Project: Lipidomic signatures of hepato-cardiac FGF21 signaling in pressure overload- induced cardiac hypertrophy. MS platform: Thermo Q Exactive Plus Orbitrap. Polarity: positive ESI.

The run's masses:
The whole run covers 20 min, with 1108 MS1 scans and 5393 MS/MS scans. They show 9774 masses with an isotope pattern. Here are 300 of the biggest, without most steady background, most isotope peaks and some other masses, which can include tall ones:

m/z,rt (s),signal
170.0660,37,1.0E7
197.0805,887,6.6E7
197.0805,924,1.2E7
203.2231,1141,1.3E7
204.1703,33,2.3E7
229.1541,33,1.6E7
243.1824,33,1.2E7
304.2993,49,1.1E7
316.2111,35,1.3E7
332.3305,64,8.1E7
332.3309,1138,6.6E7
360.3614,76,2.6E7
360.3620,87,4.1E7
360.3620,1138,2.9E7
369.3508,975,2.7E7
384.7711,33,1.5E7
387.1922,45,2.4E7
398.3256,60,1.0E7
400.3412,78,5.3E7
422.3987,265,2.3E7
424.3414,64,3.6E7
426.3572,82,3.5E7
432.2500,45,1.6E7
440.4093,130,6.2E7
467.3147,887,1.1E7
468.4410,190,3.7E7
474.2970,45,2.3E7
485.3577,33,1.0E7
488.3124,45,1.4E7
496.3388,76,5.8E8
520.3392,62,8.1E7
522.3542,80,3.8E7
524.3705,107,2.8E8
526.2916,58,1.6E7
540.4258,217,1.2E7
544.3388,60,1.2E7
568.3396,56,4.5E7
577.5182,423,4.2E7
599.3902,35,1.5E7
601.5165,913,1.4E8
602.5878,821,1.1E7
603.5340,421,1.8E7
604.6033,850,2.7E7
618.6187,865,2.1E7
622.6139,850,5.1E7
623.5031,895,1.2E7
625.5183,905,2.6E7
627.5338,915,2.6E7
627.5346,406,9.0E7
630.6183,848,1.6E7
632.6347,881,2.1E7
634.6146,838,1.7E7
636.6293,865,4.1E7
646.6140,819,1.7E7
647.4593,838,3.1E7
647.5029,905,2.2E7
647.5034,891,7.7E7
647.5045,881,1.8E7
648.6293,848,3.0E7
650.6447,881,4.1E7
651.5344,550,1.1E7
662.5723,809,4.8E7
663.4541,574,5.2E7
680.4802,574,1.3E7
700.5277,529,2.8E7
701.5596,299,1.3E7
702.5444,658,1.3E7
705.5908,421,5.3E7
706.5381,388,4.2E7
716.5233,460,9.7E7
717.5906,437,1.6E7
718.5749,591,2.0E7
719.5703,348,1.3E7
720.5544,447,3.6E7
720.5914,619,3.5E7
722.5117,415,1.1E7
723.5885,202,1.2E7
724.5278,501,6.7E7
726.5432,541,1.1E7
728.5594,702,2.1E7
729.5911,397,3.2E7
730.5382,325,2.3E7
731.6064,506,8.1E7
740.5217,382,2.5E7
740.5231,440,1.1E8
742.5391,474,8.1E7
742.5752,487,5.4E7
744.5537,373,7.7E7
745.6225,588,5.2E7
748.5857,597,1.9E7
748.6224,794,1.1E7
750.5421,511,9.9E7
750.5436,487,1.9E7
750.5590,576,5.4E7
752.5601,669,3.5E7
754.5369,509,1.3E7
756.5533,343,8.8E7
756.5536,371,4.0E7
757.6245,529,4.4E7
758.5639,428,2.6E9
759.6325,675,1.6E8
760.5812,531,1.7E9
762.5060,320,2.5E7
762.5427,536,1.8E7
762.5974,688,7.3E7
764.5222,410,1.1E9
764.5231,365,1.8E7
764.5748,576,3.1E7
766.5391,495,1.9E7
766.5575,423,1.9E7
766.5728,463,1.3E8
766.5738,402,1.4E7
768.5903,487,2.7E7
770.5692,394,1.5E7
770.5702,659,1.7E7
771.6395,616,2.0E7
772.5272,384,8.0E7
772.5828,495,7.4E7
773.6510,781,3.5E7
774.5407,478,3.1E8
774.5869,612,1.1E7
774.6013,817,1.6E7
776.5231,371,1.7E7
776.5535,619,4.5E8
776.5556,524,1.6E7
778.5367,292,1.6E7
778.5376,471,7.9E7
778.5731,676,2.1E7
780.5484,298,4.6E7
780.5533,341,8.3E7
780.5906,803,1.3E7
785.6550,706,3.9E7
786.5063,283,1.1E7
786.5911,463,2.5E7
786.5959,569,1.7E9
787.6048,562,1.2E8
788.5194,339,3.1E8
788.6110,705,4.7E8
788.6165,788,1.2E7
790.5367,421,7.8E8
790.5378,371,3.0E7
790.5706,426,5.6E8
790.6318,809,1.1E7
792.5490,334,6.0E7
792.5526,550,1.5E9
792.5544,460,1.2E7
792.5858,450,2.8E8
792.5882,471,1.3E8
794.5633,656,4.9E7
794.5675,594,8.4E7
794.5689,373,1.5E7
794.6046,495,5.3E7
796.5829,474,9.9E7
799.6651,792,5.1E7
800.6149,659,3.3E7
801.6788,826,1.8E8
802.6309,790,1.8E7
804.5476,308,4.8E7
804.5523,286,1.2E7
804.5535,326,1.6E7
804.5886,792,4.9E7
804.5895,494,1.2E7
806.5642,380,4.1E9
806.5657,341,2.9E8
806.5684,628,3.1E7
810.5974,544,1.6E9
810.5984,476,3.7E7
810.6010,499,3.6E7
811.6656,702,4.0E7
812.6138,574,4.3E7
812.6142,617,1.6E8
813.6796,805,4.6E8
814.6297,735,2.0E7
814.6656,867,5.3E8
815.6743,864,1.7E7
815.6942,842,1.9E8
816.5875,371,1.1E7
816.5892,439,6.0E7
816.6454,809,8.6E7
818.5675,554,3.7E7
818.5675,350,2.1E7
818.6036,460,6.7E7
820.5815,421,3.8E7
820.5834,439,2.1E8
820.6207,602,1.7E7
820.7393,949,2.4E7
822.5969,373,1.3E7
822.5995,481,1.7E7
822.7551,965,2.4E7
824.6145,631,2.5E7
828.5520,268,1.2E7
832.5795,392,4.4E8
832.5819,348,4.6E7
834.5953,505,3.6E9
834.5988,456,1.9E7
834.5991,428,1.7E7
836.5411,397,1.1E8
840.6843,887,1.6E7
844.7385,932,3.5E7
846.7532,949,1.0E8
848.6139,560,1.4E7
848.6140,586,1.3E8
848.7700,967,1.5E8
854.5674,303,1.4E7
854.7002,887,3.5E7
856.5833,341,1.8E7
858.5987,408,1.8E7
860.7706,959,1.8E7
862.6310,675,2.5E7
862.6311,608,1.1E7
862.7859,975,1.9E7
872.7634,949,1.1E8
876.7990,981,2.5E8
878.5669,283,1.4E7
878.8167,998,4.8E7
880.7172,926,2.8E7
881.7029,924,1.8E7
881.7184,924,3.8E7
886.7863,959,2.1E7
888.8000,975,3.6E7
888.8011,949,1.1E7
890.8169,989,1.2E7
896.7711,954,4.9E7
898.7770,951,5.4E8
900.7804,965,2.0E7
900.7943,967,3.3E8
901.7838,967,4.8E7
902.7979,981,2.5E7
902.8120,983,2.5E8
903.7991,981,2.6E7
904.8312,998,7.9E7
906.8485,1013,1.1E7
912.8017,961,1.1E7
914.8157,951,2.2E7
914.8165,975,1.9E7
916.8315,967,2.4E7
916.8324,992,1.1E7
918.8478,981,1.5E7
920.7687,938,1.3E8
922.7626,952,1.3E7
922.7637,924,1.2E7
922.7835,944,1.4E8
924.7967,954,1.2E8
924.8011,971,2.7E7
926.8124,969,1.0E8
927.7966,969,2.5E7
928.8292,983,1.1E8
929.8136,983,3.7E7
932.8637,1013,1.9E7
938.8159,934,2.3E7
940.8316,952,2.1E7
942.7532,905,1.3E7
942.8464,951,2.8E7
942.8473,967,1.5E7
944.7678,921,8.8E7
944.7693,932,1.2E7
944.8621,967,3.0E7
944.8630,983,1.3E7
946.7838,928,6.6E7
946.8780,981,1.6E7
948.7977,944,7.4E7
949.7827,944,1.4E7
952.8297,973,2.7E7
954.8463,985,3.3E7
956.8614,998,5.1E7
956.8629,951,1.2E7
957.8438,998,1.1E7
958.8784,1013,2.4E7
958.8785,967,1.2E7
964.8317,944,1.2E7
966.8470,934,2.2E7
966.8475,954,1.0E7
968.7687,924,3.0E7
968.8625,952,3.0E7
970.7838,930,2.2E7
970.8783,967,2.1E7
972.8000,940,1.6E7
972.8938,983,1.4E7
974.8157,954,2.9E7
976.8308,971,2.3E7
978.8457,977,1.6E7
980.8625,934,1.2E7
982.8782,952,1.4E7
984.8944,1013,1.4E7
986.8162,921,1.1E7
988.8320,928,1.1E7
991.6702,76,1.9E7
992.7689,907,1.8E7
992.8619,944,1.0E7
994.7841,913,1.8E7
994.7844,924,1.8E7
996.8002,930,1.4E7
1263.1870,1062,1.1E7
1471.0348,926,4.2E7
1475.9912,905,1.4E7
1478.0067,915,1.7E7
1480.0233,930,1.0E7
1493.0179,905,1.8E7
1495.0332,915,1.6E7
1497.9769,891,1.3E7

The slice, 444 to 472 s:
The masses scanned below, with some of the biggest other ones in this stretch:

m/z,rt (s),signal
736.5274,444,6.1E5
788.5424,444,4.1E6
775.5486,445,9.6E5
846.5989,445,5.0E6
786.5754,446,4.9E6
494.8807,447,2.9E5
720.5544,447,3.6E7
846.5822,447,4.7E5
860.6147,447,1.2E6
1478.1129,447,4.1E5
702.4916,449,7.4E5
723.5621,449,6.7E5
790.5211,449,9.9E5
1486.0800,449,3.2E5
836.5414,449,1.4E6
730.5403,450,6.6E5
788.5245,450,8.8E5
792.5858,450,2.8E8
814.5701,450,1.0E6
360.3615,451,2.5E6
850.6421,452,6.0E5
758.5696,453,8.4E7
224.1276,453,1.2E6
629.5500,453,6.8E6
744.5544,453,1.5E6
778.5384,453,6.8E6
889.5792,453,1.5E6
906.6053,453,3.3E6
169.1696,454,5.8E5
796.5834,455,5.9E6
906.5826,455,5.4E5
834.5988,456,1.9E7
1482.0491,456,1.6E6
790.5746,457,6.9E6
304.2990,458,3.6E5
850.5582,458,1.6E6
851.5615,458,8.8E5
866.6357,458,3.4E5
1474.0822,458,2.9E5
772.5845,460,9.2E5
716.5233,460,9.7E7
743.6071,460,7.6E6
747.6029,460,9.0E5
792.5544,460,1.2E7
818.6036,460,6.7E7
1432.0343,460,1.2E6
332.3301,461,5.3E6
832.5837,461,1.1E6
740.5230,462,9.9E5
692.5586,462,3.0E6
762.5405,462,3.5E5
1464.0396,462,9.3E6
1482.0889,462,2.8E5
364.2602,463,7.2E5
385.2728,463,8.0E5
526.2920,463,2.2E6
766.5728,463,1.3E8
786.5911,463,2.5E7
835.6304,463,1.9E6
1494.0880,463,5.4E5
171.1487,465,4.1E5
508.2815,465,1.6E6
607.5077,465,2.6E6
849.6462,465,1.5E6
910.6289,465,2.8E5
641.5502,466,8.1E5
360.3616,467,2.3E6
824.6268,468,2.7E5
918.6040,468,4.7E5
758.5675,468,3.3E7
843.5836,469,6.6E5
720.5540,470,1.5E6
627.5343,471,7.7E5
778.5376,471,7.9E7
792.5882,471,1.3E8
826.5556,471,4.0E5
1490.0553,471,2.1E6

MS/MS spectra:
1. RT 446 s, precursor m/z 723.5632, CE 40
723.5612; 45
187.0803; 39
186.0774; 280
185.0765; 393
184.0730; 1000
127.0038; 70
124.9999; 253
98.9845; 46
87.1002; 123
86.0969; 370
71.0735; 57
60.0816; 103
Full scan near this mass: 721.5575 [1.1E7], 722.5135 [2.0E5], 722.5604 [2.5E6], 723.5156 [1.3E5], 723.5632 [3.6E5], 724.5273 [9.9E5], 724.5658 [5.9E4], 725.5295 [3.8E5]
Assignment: Ranked ion formulas (unconfirmed): C38H80N2O8P+, score 0.23. By mass alone: 127.0038 C5H3O4+, 86.0969 C5H12N+, 60.0816 C3H10N+.

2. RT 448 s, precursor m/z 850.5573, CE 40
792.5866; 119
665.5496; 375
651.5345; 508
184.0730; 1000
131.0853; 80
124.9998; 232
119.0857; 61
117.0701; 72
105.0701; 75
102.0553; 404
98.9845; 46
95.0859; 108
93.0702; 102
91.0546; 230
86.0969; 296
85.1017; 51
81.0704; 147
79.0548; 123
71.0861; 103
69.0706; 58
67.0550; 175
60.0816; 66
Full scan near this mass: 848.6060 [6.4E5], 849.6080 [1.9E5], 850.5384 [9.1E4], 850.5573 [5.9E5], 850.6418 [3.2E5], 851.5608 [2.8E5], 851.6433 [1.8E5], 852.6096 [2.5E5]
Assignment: Fragment formulas: 102.0553 C4H8NO2+, 91.0546 C7H7+, 81.0704 C6H9+, 67.0550 C5H7+. phosphatidylserine; PS 41:6; C47H80NO10P; [M+H]+.

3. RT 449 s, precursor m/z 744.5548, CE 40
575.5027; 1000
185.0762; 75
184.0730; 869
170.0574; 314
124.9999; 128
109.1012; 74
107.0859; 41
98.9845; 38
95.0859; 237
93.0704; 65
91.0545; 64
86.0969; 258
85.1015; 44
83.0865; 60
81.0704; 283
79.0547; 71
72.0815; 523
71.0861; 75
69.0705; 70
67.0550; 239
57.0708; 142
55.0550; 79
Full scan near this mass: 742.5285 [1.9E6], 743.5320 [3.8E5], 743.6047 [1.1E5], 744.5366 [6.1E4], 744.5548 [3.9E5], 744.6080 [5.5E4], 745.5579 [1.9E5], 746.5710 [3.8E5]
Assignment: Fragment formulas: 575.5027 C37H67O4+, 170.0574 C4H13NO4P+, 72.0815 C4H10N+. Likely formula C41H78NO8P ([M+H]+, ion C41H79NO8P+).
Structure candidates for C41H78NO8P [M+H]+, most likely first:
- CCCCCC=CCC=CCCCCCCCC(=O)OCC(COP(=O)(O)OCCN(C)C)OC(=O)CCCCCCCCCCCCCCC: 0.13
- CCCCCC=CCC=CCCCCCCCCCC(=O)OCC(COP(=O)(O)OCCN(C)C)OC(=O)CCCCCCCCCCCCC: 0.11
- CCCCCC=CCC=CCCCCCCCCCC(=O)OC(COC(=O)CCCCCCCCCCCCC)COP(=O)(O)OCCN(C)C: 0.09
- CCCCCC=CCC=CCCCCCCCC(=O)OC(COC(=O)CCCCCCCCCCCCCCC)COP(=O)(O)OCCN(C)C: 0.05
- other: 0.62

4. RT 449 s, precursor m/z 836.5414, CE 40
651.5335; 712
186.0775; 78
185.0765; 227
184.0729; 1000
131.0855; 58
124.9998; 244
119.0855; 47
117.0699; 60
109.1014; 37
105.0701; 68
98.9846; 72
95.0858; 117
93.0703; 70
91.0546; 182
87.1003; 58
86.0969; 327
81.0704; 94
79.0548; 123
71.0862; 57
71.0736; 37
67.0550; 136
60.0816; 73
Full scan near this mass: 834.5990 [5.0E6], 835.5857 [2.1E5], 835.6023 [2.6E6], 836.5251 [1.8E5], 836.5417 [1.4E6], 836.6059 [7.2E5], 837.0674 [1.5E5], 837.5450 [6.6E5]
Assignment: Assigned ions: 95.0858 C7H11+, 91.0546 C7H7+, 79.0548 C6H7+, 67.0550 C5H7+. PS 40:6, C46H78NO10P, [M+H]+; phosphatidylserine by its class-specific fragments.

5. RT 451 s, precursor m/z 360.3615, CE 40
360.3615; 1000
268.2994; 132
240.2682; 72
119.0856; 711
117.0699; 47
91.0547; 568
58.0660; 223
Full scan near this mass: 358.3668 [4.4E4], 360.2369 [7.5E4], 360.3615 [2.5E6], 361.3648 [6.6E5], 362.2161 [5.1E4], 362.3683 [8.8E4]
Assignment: Fragment formulas: 119.0856 C9H11+, 91.0547 C7H7+. The ion is C25H46N+. Likely class: Benzene and substituted derivatives.

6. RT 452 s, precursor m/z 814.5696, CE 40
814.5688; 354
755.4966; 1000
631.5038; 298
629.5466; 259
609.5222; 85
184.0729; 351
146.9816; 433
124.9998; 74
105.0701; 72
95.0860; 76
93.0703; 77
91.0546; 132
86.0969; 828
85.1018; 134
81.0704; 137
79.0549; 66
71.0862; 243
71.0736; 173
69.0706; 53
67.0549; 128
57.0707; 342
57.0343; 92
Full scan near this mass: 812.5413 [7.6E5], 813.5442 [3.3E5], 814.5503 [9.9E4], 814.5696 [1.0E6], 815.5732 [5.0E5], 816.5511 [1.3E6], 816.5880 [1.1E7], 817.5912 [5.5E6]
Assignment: Assigned product ions: 755.4966 C43H73NaO7P+, 146.9816 C2H5NaO4P+, 86.0969 C5H12N+, 81.0704 C6H9+, 71.0862 C5H11+, 57.0707 C4H9+. Probably PC O-38:6, C46H82NO7P, as [M+Na]+.

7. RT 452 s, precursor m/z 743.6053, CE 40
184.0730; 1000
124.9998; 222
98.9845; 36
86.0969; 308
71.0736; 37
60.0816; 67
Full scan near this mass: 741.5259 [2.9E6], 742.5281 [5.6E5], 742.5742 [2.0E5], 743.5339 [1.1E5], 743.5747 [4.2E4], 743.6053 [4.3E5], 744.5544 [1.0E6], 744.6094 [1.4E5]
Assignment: Peaks explained: 124.9998 C2H6O4P+, 86.0969 C5H12N+, 60.0816 C3H10N+. SM 37:2;O2, C42H83N2O6P, [M+H]+; sphingomyelin by its class-specific fragments.

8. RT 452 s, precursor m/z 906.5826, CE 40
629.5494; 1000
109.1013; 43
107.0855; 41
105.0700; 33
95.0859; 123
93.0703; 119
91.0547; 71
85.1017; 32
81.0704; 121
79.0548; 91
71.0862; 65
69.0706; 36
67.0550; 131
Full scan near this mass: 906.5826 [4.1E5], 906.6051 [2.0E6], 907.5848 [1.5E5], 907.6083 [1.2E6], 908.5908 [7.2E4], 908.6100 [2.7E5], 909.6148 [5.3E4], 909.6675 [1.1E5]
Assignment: By mass alone: 95.0859 C7H11+, 93.0703 C7H9+, 81.0704 C6H9+, 79.0548 C6H7+, 67.0550 C5H7+. The spectrum may be mixed.

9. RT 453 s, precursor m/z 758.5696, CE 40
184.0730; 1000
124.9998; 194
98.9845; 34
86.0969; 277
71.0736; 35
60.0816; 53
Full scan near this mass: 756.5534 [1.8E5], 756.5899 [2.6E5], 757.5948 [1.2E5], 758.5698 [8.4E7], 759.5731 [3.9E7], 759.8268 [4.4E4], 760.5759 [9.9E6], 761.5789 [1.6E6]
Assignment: Peaks explained: 124.9998 C2H6O4P+, 86.0969 C5H12N+. [M+H]+ of PC 34:2, C42H80NO8P (rule-based lipid annotation). Sum composition; the individual chains are not resolved.

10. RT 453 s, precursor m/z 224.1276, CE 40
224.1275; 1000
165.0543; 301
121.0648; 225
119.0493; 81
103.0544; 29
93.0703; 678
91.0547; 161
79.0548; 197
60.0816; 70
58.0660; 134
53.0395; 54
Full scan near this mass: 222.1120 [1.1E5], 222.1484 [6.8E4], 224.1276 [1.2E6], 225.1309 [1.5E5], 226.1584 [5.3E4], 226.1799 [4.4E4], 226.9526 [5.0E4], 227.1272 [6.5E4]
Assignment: Peaks explained: 165.0543 C9H9O3+, 121.0648 C8H9O+, 93.0703 C7H9+, 79.0548 C6H7+. The ion is C12H18NO3+.
Structure candidates for C12H18NO3 [M]+, most likely first:
- tyrosine betaine, C[N+](C)(C)C(Cc1ccc(O)cc1)C(=O)O: 0.10
- C[N+](C)(C)CC(OC(=O)O)c1ccccc1 (in silico): 0.05
- other: 0.85

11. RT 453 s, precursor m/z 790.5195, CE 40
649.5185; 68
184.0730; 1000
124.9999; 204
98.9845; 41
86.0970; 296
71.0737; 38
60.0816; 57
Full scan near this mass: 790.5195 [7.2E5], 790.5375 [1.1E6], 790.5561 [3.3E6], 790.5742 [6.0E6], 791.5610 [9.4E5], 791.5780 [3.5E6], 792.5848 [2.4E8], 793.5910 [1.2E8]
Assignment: Assigned ions: 649.5185 C36H74O7P+, 124.9999 C2H6O4P+, 86.0970 C5H12N+. Tentative composition C41H77NO11P+. The spectrum may be mixed.

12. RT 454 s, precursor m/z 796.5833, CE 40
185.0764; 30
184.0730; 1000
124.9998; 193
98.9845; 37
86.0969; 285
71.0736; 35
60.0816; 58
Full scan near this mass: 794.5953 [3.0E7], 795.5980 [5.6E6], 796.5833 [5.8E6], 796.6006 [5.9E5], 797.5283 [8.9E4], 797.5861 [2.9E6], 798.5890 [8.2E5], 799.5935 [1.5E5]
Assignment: Peaks explained: 124.9998 C2H6O4P+, 86.0969 C5H12N+, 60.0816 C3H10N+. The ion is C45H83NO8P+.

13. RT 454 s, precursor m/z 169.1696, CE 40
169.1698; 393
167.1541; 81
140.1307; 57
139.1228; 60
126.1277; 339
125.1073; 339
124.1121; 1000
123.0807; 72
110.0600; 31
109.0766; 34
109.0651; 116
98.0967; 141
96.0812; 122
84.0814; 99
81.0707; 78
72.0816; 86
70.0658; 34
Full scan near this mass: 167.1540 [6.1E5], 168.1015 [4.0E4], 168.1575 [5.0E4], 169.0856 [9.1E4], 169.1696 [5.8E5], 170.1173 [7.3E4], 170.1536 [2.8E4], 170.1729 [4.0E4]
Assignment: Fragments: 126.1277 C8H16N+, 125.1073 C7H13N2+, 124.1121 C8H14N+, 98.0967 C6H12N+, 96.0812 C6H10N+, 84.0814 C5H10N+. Likely formula C10H20N2 ([M+H]+, ion C10H21N2+).

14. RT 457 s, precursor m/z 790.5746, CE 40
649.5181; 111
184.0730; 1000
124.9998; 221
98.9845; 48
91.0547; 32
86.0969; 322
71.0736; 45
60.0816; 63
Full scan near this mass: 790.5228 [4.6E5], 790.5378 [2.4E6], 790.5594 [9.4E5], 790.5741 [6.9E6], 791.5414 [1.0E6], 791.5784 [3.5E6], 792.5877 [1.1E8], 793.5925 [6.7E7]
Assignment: Assigned ions: 124.9998 C2H6O4P+, 86.0969 C5H12N+. Level 3: PC O-38:7 | C46H80NO7P | [M+H]+.

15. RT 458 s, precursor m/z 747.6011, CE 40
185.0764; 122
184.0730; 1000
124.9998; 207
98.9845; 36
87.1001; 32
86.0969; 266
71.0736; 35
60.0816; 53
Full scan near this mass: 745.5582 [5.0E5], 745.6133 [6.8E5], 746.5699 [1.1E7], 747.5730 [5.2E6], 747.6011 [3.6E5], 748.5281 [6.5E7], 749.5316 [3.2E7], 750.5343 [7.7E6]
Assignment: Ranked ion formulas (unconfirmed): C41H84N2O7P+, score 0.47. By mass alone: 86.0969 C5H12N+, 60.0816 C3H10N+. The spectrum may be mixed.

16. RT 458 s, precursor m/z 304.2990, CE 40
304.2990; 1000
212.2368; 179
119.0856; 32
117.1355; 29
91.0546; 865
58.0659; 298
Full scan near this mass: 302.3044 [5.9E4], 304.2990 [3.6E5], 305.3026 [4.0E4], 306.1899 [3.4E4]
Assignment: Assigned product ions: 212.2368 C14H30N+, 91.0546 C7H7+, 58.0659 C3H8N+. The ion is C21H38N+.

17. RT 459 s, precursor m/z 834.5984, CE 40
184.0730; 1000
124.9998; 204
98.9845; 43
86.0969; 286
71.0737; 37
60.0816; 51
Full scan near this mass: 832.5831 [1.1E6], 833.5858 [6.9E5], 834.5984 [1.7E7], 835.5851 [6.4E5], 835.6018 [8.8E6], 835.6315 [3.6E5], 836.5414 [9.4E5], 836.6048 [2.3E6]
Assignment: Assigned ions: 124.9998 C2H6O4P+, 98.9845 H4O4P+, 86.0969 C5H12N+, 60.0816 C3H10N+. PC 40:6, C48H84NO8P, [M+H]+; phosphatidylcholine by its class-specific fragments.

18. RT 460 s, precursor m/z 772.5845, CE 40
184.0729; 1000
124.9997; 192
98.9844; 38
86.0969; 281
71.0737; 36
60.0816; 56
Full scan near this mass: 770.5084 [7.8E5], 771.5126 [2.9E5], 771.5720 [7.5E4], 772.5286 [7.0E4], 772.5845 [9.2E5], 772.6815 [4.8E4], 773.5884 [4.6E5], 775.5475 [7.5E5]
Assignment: Fragments: 124.9997 C2H6O4P+, 86.0969 C5H12N+, 60.0816 C3H10N+. The ion is C43H83NO8P+.

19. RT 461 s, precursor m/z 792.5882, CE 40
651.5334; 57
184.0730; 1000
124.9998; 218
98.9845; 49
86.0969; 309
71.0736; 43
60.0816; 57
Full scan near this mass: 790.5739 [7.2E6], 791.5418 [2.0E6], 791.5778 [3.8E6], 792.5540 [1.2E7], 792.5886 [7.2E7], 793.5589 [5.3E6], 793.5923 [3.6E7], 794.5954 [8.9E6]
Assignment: Elutes with scan 6, and the two masses fit one molecule, C46H82NO7P, as [M+Na]+ there and [M+H]+ here. Fragments: 124.9998 C2H6O4P+, 86.0969 C5H12N+. Lipid: PC O-38:6 (C46H82NO7P, [M+H]+). Only the total of carbons and double bonds is known.

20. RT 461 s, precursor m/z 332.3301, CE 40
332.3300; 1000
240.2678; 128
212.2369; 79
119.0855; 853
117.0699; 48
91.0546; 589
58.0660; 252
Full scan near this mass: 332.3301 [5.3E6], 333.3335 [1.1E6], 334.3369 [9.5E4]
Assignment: Tentative composition C23H42N+.

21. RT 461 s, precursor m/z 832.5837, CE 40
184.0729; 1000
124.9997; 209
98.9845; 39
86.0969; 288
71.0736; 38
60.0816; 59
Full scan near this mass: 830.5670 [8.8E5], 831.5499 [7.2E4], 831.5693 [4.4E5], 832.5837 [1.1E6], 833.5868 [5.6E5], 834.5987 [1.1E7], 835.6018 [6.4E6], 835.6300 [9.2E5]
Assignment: Fragment formulas: 124.9997 C2H6O4P+, 86.0969 C5H12N+, 60.0816 C3H10N+. [M+H]+ of PC 40:7, C48H82NO8P.

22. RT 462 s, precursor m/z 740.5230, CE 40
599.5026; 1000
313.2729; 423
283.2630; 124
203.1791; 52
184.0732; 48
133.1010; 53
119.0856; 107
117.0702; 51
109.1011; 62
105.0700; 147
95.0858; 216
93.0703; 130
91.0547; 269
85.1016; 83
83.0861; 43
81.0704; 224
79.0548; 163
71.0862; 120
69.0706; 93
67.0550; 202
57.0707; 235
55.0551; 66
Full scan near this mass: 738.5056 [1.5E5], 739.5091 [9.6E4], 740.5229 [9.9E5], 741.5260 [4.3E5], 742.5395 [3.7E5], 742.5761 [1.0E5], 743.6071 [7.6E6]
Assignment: Peaks explained: 599.5026 C39H67O4+, 313.2729 C19H37O3+. phosphatidylethanolamine; PE 36:4; C41H74NO8P; [M+H]+.

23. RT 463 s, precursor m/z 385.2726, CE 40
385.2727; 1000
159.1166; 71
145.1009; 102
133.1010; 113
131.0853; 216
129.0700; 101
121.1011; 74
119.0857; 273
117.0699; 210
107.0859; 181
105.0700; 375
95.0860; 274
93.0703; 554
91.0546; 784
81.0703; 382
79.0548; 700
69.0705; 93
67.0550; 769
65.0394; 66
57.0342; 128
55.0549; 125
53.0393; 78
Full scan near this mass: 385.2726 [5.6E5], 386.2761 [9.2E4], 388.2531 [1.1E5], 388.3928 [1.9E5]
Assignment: Peaks explained: 105.0700 C8H9+, 93.0703 C7H9+, 91.0546 C7H7+, 81.0703 C6H9+, 79.0548 C6H7+, 67.0550 C5H7+. The ion is C25H37O3+.

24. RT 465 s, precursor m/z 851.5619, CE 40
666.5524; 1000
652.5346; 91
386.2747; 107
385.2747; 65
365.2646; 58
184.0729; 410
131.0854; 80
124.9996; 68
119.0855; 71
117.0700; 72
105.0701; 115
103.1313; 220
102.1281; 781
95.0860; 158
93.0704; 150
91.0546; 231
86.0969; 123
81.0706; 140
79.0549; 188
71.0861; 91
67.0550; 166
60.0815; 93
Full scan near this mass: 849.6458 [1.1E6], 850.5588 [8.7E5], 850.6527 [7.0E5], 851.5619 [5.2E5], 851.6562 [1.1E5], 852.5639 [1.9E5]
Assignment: The ion is C47H81NO10P+. Likely class: Glycerophospholipids. What was isolated is the M+1 isotope of that ion.

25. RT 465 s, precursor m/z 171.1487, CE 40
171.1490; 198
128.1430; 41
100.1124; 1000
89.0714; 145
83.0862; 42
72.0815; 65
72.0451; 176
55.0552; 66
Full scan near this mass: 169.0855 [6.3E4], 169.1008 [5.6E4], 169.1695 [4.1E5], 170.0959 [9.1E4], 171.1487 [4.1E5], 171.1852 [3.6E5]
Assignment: Assigned ions: 100.1124 C6H14N+, 89.0714 C3H9N2O+, 72.0451 C3H6NO+, 55.0552 C4H7+. Likely formula C9H18N2O ([M+H]+, ion C9H19N2O+).
Structure candidates for C9H18N2O [M+H]+, most likely first:
- 3-amino-N-cyclohexylpropanamide, NCCC(=O)NC1CCCCC1: 0.04
- 1-Cyclohexyl-3-ethylurea, CCNC(=O)NC1CCCCC1: 0.04
- 2-amino-N-cyclohexylpropanamide, CC(N)C(=O)NC1CCCCC1: 0.03
- other: 0.89

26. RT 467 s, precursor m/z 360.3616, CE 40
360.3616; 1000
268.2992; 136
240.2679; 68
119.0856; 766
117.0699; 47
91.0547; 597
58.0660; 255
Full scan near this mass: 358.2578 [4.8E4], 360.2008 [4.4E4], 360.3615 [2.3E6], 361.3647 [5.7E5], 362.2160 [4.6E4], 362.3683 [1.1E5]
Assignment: Fragment formulas: 119.0856 C9H11+, 91.0547 C7H7+, 58.0660 C3H8N+. The ion is C25H46N+.

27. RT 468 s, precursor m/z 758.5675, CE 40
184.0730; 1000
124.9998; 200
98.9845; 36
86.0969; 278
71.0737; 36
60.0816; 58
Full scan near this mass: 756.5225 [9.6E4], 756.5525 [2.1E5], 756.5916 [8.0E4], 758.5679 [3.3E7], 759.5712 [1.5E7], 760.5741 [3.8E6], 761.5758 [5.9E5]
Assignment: Assigned ions: 124.9998 C2H6O4P+, 86.0969 C5H12N+, 60.0816 C3H10N+. phosphatidylcholine; PC 34:2; C42H80NO8P; [M+H]+.

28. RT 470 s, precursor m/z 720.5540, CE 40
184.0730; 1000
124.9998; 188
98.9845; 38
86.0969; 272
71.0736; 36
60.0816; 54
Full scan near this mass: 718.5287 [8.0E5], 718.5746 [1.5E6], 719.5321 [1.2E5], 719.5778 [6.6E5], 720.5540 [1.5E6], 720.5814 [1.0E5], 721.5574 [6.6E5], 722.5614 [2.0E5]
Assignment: Fragment formulas: 124.9998 C2H6O4P+, 86.0969 C5H12N+, 60.0816 C3H10N+. Lipid: PC 31:0 (C39H78NO8P, [M+H]+).

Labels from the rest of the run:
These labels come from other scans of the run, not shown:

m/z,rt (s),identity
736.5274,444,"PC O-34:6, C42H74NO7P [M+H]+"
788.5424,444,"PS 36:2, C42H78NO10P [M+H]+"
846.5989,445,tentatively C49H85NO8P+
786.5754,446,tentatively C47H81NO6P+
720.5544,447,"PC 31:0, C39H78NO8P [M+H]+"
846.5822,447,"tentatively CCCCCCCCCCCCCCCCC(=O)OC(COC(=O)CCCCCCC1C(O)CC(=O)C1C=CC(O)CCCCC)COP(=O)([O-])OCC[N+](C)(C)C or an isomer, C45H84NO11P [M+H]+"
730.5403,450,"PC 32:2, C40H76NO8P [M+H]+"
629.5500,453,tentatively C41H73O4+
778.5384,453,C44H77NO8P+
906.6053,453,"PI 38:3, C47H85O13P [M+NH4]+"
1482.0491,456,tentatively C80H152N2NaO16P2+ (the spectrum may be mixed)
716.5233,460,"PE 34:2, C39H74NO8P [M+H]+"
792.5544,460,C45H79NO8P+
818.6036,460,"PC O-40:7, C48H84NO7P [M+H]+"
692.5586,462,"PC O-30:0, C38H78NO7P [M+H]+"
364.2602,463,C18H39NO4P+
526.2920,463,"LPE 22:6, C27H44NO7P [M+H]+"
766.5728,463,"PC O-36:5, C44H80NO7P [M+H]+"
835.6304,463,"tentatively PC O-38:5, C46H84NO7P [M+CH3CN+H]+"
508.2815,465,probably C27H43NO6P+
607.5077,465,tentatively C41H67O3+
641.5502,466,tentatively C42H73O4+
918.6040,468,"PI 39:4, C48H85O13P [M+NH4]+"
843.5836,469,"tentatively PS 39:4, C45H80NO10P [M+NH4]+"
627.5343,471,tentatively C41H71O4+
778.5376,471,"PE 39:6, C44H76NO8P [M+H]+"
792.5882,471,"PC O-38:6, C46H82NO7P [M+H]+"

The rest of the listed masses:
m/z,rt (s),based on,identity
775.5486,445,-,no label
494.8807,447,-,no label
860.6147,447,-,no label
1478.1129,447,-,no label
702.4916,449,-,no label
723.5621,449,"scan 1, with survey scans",probably an isotope peak of 720.5544
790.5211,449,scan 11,tentatively C41H77NO11P+ (the spectrum may be mixed)
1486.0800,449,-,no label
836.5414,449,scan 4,"PS 40:6, C46H78NO10P [M+H]+"
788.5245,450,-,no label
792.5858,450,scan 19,"PC O-38:6, C46H82NO7P [M+H]+"
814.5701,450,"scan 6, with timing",probably [M+Na]+ of the molecule that gives 792.5858 (PC O-38:6)
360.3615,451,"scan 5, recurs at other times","C25H46N+ (perhaps background, or a peak's tail)"
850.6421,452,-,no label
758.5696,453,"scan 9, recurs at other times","PC 34:2, C42H80NO8P [M+H]+ (perhaps background, or a peak's tail)"
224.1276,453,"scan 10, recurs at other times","C12H18NO3+ (perhaps background, or a peak's tail)"
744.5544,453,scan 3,probably C41H78NO8P [M+H]+
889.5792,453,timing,probably [M+H]+ of the molecule that gives 906.6053 (PI 38:3)
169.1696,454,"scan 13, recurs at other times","probably C10H20N2 [M+H]+ (perhaps background, or a peak's tail)"
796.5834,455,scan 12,C45H83NO8P+
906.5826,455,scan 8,no label
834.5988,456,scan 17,"PC 40:6, C48H84NO8P [M+H]+"
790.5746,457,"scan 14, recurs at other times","PC O-38:7, C46H80NO7P [M+H]+ (perhaps background, or a peak's tail)"
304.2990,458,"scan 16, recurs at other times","C21H38N+ (perhaps background, or a peak's tail)"
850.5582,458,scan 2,"PS 41:6, C47H80NO10P [M+H]+"
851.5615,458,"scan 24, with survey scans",probably an isotope peak of 850.5582
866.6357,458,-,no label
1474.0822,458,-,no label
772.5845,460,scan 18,C43H83NO8P+
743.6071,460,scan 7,"SM 37:2;O2, C42H83N2O6P [M+H]+"
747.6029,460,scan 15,no label
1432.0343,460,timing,probably [2M+H]+ of the molecule that gives 716.5233 (PE 34:2)
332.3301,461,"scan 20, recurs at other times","tentatively C23H42N+ (perhaps background, or a peak's tail)"
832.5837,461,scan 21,"PC 40:7, C48H82NO8P [M+H]+"
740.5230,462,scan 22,"PE 36:4, C41H74NO8P [M+H]+"
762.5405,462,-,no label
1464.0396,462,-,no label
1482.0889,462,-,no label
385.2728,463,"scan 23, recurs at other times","C25H37O3+ (perhaps background, or a peak's tail)"
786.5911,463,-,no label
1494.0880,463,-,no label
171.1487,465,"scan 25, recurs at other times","probably C9H18N2O [M+H]+ (perhaps background, or a peak's tail)"
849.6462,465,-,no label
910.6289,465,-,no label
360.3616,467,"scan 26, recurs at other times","C25H46N+ (perhaps background, or a peak's tail)"
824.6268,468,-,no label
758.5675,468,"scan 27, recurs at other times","PC 34:2, C42H80NO8P [M+H]+ (perhaps background, or a peak's tail)"
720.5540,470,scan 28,"PC 31:0, C39H78NO8P [M+H]+"
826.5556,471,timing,probably [M+H]+ of the molecule that gives 843.5836 (tentatively PS 39:4)
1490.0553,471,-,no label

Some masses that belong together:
- At 450 s, 2 masses probably come from one molecule, PC O-38:6 (C46H82NO7P): 792.5858 [M+H]+ and 814.5701 [M+Na]+.
- At 453 s, 2 masses probably come from one molecule, PI 38:3 (C47H85O13P): 906.6053 [M+NH4]+ and 889.5792 [M+H]+.
- At 460 s, 2 masses probably come from one molecule, PE 34:2 (C39H74NO8P): 716.5233 [M+H]+ and 1432.0343 [2M+H]+.
- At 469 s, 2 masses probably come from one molecule, tentatively PS 39:4 (C45H80NO10P): 843.5836 [M+NH4]+ and 826.5556 [M+H]+.